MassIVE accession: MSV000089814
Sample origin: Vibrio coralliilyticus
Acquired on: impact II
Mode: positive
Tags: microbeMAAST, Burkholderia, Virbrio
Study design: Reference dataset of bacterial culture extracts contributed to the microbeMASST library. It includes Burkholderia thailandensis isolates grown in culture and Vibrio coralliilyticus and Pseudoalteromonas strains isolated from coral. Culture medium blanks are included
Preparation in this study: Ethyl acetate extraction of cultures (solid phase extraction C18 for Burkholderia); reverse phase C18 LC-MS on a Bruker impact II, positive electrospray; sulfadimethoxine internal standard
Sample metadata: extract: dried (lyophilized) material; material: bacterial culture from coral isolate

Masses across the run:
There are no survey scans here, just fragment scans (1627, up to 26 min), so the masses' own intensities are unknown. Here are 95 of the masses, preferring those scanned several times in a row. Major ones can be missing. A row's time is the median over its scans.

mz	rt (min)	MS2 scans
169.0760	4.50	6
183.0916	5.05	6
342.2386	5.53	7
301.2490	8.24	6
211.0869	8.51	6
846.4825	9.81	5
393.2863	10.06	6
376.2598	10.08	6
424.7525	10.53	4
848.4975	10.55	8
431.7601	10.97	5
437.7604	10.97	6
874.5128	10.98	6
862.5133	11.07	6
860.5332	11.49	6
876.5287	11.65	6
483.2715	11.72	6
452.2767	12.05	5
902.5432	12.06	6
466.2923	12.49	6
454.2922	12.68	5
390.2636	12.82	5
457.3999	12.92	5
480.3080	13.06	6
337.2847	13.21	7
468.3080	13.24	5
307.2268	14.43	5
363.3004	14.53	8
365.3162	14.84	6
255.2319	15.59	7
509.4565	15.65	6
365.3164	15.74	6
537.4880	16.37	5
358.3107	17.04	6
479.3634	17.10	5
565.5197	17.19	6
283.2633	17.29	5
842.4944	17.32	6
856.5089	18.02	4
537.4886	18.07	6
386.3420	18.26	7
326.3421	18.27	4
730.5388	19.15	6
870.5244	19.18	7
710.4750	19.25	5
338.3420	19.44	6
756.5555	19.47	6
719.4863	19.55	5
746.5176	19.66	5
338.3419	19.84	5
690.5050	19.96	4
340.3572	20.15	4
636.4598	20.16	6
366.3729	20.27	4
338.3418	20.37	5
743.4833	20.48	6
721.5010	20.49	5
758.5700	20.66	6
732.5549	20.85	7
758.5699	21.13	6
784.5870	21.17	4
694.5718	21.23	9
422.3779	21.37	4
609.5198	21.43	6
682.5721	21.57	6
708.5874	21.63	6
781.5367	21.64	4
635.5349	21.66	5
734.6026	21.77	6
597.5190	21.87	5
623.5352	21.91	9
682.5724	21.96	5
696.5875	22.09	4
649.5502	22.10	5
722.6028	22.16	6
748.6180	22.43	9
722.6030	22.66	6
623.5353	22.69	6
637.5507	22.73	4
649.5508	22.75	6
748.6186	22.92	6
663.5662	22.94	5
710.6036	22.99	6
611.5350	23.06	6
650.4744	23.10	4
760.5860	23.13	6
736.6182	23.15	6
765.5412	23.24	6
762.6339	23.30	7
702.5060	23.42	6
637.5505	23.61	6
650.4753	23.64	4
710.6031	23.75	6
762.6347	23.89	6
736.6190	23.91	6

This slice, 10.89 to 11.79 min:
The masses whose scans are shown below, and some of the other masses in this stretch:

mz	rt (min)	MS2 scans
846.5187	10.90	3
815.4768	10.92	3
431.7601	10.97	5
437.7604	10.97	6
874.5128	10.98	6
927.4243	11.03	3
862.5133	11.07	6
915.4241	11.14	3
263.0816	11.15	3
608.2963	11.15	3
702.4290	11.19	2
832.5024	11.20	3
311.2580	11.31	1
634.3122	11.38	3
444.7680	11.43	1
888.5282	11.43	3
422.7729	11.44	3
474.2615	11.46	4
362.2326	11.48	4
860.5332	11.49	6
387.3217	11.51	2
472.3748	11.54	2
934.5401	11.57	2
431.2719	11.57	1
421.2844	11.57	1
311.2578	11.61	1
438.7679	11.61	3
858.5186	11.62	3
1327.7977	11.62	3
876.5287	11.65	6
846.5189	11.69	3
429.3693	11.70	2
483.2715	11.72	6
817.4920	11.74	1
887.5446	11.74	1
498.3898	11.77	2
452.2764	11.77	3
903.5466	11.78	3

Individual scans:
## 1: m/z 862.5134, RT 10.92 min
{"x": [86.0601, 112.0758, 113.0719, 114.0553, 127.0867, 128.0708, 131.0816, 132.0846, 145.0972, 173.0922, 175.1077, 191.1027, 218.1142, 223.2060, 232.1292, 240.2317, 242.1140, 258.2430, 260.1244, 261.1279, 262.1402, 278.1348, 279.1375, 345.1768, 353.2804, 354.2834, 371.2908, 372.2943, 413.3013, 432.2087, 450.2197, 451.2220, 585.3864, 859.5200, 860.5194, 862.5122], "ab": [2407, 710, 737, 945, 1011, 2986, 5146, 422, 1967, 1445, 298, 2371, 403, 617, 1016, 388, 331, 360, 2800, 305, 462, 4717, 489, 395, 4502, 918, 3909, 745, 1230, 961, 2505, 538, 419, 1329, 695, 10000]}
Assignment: Ion C39H72N7O14+, likely [M+H]+ of C39H71N7O14; structure open.
Possible structures for C39H71N7O14 [M+H]+ (probability):
  15% CCCCCCCCCCCCC(O)CC(=O)NC(CCCN(O)C(C)=O)C(=O)NC(CCCN(O)C(C)=O)C(=O)NC(CO)C(=O)NC(CCCN(O)C(C)=O)C(=O)O (in silico)
  85% other

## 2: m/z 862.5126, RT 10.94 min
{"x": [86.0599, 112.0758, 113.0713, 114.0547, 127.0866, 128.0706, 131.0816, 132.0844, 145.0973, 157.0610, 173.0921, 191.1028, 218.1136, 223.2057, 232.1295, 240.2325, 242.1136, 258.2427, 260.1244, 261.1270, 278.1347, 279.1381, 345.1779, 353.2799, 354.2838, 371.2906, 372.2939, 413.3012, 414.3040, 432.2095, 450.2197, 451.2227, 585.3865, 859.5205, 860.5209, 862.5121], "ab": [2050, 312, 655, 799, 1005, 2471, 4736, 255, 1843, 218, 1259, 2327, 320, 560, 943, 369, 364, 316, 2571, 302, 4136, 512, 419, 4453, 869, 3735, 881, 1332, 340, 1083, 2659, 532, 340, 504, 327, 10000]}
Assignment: Ion C39H72N7O14+, likely [M+H]+ of C39H71N7O14; structure open.
Possible structures for C39H71N7O14 [M+H]+ (probability):
  15% CCCCCCCCCCCCC(O)CC(=O)NC(CCCN(O)C(C)=O)C(=O)NC(CCCN(O)C(C)=O)C(=O)NC(CO)C(=O)NC(CCCN(O)C(C)=O)C(=O)O (in silico)
  85% other

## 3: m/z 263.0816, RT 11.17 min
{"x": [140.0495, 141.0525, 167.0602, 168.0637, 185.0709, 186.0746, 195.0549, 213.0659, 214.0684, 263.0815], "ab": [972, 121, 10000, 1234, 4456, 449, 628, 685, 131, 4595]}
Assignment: Tentatively furan-2-yl(9H-pyrido[3,4-b]indol-1-yl)methanone, O=C(c1ccco1)c1nccc2c1[nH]c1ccccc12 (C16H10N2O2, [M+H]+).
Possible structures for C16H10N2O2 [M+H]+ (probability):
  66% furan-2-yl(9H-pyrido[3,4-b]indol-1-yl)methanone, O=C(c1ccco1)c1nccc2c1[nH]c1ccccc12
  3% furan-2-yl(pyrrolo[1,2-a]quinoxalin-4-yl)methanone, O=C(c1ccco1)c1nc2ccccc2n2cccc12
  31% other

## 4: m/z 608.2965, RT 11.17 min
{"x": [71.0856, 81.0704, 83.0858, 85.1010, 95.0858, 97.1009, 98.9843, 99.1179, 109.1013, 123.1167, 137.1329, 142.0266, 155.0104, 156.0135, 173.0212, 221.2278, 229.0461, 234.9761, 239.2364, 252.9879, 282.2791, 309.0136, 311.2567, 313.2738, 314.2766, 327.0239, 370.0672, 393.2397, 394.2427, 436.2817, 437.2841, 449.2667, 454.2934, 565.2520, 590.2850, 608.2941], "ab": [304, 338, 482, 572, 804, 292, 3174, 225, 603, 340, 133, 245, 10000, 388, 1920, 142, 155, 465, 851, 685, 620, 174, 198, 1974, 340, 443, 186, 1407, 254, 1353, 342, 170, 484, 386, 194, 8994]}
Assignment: Low-mass fragments fit 109.1013 C8H13+, 95.0858 C7H11+, 85.1010 C6H13+. Candidate ion formulas, none certain: C29H48NNaO9P+, score 0.11.

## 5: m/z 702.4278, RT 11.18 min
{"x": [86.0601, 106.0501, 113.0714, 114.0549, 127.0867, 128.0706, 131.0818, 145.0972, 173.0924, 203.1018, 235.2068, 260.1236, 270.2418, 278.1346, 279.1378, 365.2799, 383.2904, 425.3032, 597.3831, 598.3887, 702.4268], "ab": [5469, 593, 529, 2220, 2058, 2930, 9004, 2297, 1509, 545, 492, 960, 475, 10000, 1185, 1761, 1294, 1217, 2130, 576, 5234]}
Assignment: Ion C33H60N5O11+, likely [M+H]+ of C33H59N5O11; structure open.

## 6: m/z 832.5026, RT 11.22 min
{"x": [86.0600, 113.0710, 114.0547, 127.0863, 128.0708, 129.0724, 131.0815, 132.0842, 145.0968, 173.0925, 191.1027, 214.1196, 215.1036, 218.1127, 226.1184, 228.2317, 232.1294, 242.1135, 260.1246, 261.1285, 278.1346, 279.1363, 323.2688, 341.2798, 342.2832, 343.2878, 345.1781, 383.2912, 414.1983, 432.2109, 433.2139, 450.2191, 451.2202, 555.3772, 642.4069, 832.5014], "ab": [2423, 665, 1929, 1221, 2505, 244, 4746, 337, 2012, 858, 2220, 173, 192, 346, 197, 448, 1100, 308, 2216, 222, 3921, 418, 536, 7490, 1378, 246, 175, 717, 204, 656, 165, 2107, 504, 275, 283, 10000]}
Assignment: Likely CCCCCCCCCCCCCC(=O)NC(CCCN(O)C(C)=O)C(=O)NC(CCCN(O)C(C)=O)C(=O)NC(CO)C(=O)NC(CCCN(O)C(C)=O)C(=O)O or a close isomer (C38H69N7O13, [M+H]+). Class: Carboxylic acids and derivatives.

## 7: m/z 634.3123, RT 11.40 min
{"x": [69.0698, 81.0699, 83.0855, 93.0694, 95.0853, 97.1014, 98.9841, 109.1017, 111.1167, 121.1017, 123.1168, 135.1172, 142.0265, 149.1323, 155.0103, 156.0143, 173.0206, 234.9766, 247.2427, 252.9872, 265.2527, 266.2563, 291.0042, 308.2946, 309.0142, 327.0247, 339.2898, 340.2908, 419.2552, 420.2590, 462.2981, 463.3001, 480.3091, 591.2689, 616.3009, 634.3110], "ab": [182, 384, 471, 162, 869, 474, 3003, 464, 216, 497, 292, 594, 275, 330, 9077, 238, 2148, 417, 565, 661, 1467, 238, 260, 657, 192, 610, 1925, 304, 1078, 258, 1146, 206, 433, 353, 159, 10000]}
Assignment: Low-mass fragments fit 135.1172 C10H15+, 121.1017 C9H13+, 97.1014 C7H13+, 95.0853 C7H11+, 83.0855 C6H11+. Candidate ion formulas, none certain: C26H54NO12P2+, score 0.56; C31H50NNaO9P+, score 0.09. If right, neutral C26H53NO12P2, [M+H]+.

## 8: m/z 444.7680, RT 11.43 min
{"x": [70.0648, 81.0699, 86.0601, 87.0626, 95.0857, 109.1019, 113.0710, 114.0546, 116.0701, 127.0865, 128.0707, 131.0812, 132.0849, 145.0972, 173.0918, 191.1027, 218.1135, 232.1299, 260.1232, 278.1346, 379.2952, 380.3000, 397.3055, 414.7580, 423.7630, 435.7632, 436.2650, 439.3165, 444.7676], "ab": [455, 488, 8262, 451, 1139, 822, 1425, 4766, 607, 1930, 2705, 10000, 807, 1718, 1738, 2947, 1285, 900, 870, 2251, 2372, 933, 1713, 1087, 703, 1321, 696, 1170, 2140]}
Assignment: Precursor loses CH2O to 414.7580. Low-mass fragments fit 131.0812 C5H11N2O2+, 128.0707 C6H10NO2+, 127.0865 C6H11N2O+, 114.0546 C5H8NO2+, 86.0601 C4H8NO+.

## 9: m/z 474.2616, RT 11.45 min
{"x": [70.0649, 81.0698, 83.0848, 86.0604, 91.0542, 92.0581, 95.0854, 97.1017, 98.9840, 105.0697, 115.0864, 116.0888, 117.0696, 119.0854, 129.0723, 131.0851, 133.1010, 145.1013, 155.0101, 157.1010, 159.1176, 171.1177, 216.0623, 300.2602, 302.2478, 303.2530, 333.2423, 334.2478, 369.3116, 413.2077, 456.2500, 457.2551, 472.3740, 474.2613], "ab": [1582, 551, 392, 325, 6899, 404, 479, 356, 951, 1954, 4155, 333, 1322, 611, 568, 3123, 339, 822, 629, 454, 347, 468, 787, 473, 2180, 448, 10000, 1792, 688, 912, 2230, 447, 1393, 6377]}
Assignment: Precursor loses H2O to 456.2500, C2H8NO4P to 333.2423. Tentatively the lipid LPE 16:1 (C21H42NO7P, [M+Na]+). This ion alone may not settle the call.

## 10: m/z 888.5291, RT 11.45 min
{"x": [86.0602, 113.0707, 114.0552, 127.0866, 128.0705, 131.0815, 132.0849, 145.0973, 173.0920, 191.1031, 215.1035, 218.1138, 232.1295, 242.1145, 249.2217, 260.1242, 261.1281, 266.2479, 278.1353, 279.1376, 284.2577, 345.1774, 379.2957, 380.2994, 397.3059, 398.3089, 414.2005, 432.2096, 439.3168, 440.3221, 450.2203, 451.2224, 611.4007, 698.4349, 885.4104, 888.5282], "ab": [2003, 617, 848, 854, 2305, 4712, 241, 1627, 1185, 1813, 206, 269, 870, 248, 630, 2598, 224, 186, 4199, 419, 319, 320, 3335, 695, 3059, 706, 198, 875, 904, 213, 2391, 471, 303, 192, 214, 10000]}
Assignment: Best ion formula, uncertain: C41H74N7O14+.

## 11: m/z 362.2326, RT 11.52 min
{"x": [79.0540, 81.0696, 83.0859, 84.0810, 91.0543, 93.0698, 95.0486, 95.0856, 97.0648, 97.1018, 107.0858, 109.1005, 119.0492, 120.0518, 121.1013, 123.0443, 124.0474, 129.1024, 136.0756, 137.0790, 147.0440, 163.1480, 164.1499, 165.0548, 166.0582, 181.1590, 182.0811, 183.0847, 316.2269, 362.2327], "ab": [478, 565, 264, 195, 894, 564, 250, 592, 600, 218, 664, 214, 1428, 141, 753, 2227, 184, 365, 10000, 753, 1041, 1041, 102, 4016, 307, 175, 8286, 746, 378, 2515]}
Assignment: Tentatively the lipid FA 12:1 amide of tyrosine (C21H31NO4, [M+H]+).

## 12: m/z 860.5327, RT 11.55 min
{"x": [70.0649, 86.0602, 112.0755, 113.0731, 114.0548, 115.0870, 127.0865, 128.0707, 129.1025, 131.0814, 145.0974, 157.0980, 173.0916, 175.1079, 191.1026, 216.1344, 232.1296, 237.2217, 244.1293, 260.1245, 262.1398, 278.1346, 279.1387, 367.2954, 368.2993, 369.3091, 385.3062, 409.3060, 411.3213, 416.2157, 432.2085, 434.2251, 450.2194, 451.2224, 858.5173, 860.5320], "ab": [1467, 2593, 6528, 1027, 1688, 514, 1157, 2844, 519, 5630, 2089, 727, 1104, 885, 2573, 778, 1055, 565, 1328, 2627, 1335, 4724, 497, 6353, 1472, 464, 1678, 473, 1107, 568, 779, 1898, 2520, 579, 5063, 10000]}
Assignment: Low-mass fragments fit 145.0974 C6H13N2O2+, 131.0814 C5H11N2O2+, 128.0707 C6H10NO2+, 112.0755 C6H10NO+, 86.0602 C4H8NO+.

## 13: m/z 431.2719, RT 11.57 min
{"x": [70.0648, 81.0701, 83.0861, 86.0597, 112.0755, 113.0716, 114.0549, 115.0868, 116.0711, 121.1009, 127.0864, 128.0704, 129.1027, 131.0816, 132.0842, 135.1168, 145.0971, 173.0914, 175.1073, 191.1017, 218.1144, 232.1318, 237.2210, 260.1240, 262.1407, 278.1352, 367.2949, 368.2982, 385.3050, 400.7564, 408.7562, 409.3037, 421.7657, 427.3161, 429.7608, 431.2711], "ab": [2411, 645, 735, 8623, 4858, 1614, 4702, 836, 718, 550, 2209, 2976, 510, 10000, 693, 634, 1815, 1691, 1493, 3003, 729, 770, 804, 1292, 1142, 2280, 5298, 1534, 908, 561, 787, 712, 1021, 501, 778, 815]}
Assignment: Low-mass fragments fit 131.0816 C5H11N2O2+, 128.0704 C6H10NO2+, 114.0549 C5H8NO2+, 112.0755 C6H10NO+, 86.0597 C4H8NO+.

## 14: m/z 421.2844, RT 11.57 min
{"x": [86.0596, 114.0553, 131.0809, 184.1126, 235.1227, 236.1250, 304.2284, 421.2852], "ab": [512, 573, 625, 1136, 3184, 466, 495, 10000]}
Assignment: Low-mass fragments fit 131.0809 C5H11N2O2+, 114.0553 C5H8NO2+, 86.0596 C4H8NO+. Candidate ion formulas, none certain: C27H37N2O2+, score 0.58. If right, neutral C27H36N2O2, [M+H]+.

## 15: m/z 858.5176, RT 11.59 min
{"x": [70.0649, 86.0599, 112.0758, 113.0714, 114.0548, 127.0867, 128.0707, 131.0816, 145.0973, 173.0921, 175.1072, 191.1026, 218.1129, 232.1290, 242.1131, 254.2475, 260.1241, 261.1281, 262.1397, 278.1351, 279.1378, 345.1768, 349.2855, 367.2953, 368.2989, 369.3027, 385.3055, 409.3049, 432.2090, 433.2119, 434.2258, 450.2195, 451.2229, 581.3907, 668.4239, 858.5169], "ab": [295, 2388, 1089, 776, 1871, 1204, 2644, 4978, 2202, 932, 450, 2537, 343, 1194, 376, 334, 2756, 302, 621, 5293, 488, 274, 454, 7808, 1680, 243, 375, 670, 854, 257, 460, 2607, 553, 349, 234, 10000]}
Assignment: Ion C40H72N7O13+, likely [M+H]+ of C40H71N7O13; structure open. Class: Carboxylic acids and derivatives.
Possible structures for C40H71N7O13 [M+H]+ (probability):
  21% CCCCCCC=CCCCCCCCC(=O)NC(CCCN(O)C(C)=O)C(=O)NC(CCCN(O)C(C)=O)C(=O)NC(CO)C(=O)NC(CCCN(O)C(C)=O)C(=O)O (in silico)
  79% other

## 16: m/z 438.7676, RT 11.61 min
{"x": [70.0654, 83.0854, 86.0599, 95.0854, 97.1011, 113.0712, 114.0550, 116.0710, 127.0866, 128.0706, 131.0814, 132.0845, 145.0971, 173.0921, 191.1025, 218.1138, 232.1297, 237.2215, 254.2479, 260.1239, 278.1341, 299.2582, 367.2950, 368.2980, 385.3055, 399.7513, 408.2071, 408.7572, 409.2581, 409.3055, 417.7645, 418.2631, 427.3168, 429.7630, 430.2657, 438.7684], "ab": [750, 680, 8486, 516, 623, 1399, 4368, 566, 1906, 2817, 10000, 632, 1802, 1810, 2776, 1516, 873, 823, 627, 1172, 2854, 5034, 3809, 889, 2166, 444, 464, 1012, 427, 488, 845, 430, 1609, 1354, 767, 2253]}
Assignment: Precursor loses CH2O to 408.7572. Low-mass fragments fit 131.0814 C5H11N2O2+, 128.0706 C6H10NO2+, 127.0866 C6H11N2O+, 114.0550 C5H8NO2+, 86.0599 C4H8NO+.

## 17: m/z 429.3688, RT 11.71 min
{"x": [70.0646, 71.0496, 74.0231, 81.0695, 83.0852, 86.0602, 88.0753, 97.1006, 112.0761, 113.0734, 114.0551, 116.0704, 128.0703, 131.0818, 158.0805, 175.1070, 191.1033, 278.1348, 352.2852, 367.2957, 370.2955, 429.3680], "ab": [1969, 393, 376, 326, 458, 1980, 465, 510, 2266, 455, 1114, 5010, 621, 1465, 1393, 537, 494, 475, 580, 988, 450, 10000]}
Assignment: Best ion formula, uncertain: C24H49N2O4+. Class: Carboxylic acids and derivatives. A better scan would help confirm this.

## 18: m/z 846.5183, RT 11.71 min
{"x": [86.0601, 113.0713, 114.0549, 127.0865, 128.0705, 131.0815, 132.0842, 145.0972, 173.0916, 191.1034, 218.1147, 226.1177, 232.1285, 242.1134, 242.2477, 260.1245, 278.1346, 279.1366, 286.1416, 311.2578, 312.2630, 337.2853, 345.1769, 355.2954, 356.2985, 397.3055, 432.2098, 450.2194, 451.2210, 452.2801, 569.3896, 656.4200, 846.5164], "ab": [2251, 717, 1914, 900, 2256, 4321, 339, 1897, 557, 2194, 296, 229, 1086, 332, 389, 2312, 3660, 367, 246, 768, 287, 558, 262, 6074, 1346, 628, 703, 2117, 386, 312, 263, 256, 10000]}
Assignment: Ion C39H72N7O13+, likely [M+H]+ of C39H71N7O13; structure open. Class: Carboxylic acids and derivatives.
Possible structures for C39H71N7O13 [M+H]+ (probability):
  11% CCCCCCCCCCCCCCC(=O)NC(CCCN(O)C(C)=O)C(=O)NC(CCCN(O)C(C)=O)C(=O)NC(CO)C(=O)NC(CCCN(O)C(C)=O)C(=O)O (in silico)
  6% CC(=O)N(O)CCCC(NC(=O)C(CO)NC(=O)C(CCCN(O)C(C)=O)NC(=O)C(CCCN(O)C(C)=O)NC(=O)CCCCCCCCCCCC(C)C)C(=O)O (in silico)
  3% CCC(C)CCCCCCCCCCC(=O)NC(CCCN(O)C(C)=O)C(=O)NC(CCCN(O)C(C)=O)C(=O)NC(CO)C(=O)NC(CCCN(O)C(C)=O)C(=O)O (in silico)
  80% other

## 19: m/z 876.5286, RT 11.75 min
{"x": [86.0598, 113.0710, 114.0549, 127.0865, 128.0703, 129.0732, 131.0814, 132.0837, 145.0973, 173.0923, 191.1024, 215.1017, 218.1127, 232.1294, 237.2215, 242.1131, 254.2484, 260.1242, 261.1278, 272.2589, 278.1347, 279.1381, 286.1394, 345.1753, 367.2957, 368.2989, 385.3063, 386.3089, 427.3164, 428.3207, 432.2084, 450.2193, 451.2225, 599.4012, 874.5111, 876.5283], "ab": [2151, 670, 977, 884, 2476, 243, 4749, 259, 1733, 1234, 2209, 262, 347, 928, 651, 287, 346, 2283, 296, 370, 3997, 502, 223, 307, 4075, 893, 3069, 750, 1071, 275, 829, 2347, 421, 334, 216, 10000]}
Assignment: Ion C40H74N7O14+, likely [M+H]+ of C40H73N7O14; structure open.
Possible structures for C40H73N7O14 [M+H]+ (probability):
  20% CCCCCCCCCCCCCC(O)CC(=O)NC(CCCN(O)C(C)=O)C(=O)NC(CCCN(O)C(C)=O)C(=O)NC(CO)C(=O)NC(CCCN(O)C(C)=O)C(=O)O (in silico)
  80% other

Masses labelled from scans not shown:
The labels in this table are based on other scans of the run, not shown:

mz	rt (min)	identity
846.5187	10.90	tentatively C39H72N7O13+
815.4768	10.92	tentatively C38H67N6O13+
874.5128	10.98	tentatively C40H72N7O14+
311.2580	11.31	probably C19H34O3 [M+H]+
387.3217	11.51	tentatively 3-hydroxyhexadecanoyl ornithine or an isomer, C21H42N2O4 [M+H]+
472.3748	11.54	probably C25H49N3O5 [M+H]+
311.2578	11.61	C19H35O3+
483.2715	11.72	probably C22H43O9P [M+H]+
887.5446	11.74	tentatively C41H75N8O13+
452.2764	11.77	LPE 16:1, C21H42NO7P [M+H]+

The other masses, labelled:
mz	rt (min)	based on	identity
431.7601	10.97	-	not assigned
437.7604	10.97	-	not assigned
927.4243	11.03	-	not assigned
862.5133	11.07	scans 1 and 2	probably C39H71N7O14 [M+H]+
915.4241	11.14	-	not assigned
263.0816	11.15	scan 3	tentatively furan-2-yl(9H-pyrido[3,4-b]indol-1-yl)methanone, C16H10N2O2 [M+H]+
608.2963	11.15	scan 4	not assigned
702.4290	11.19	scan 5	probably C33H59N5O11 [M+H]+
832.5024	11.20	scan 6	likely CCCCCCCCCCCCCC(=O)NC(CCCN(O)C(C)=O)C(=O)NC(CCCN(O)C(C)=O)C(=O)NC(CO)C(=O)NC(CCCN(O)C(C)=O)C(=O)O or an isomer, C38H69N7O13 [M+H]+
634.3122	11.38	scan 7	not assigned
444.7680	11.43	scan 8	not assigned
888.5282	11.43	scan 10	tentatively C41H74N7O14+
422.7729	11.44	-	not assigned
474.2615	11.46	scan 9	tentatively LPE 16:1, C21H42NO7P [M+Na]+
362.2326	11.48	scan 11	tentatively FA 12:1 amide of tyrosine, C21H31NO4 [M+H]+
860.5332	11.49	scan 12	not assigned
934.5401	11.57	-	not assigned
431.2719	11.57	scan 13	not assigned
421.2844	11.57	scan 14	not assigned
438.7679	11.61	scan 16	not assigned
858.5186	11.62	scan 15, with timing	probably [M+H-H2O]+ of the molecule that gives 876.5287 (C40H73N7O14)
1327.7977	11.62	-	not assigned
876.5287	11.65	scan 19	probably C40H73N7O14 [M+H]+
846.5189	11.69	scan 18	probably C39H71N7O13 [M+H]+
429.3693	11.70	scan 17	tentatively C24H49N2O4+
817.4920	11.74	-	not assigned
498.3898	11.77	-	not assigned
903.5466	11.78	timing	probably [2M+H]+ of the molecule that gives 452.2764 (LPE 16:1)

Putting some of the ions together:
- At 11.65 min, 2 masses probably come from one molecule, C40H73N7O14: 876.5287 [M+H]+ and 858.5186 [M+H-H2O]+.
- At 11.77 min, 2 masses probably come from one molecule, LPE 16:1 (C21H42NO7P): 452.2764 [M+H]+ and 903.5466 [2M+H]+.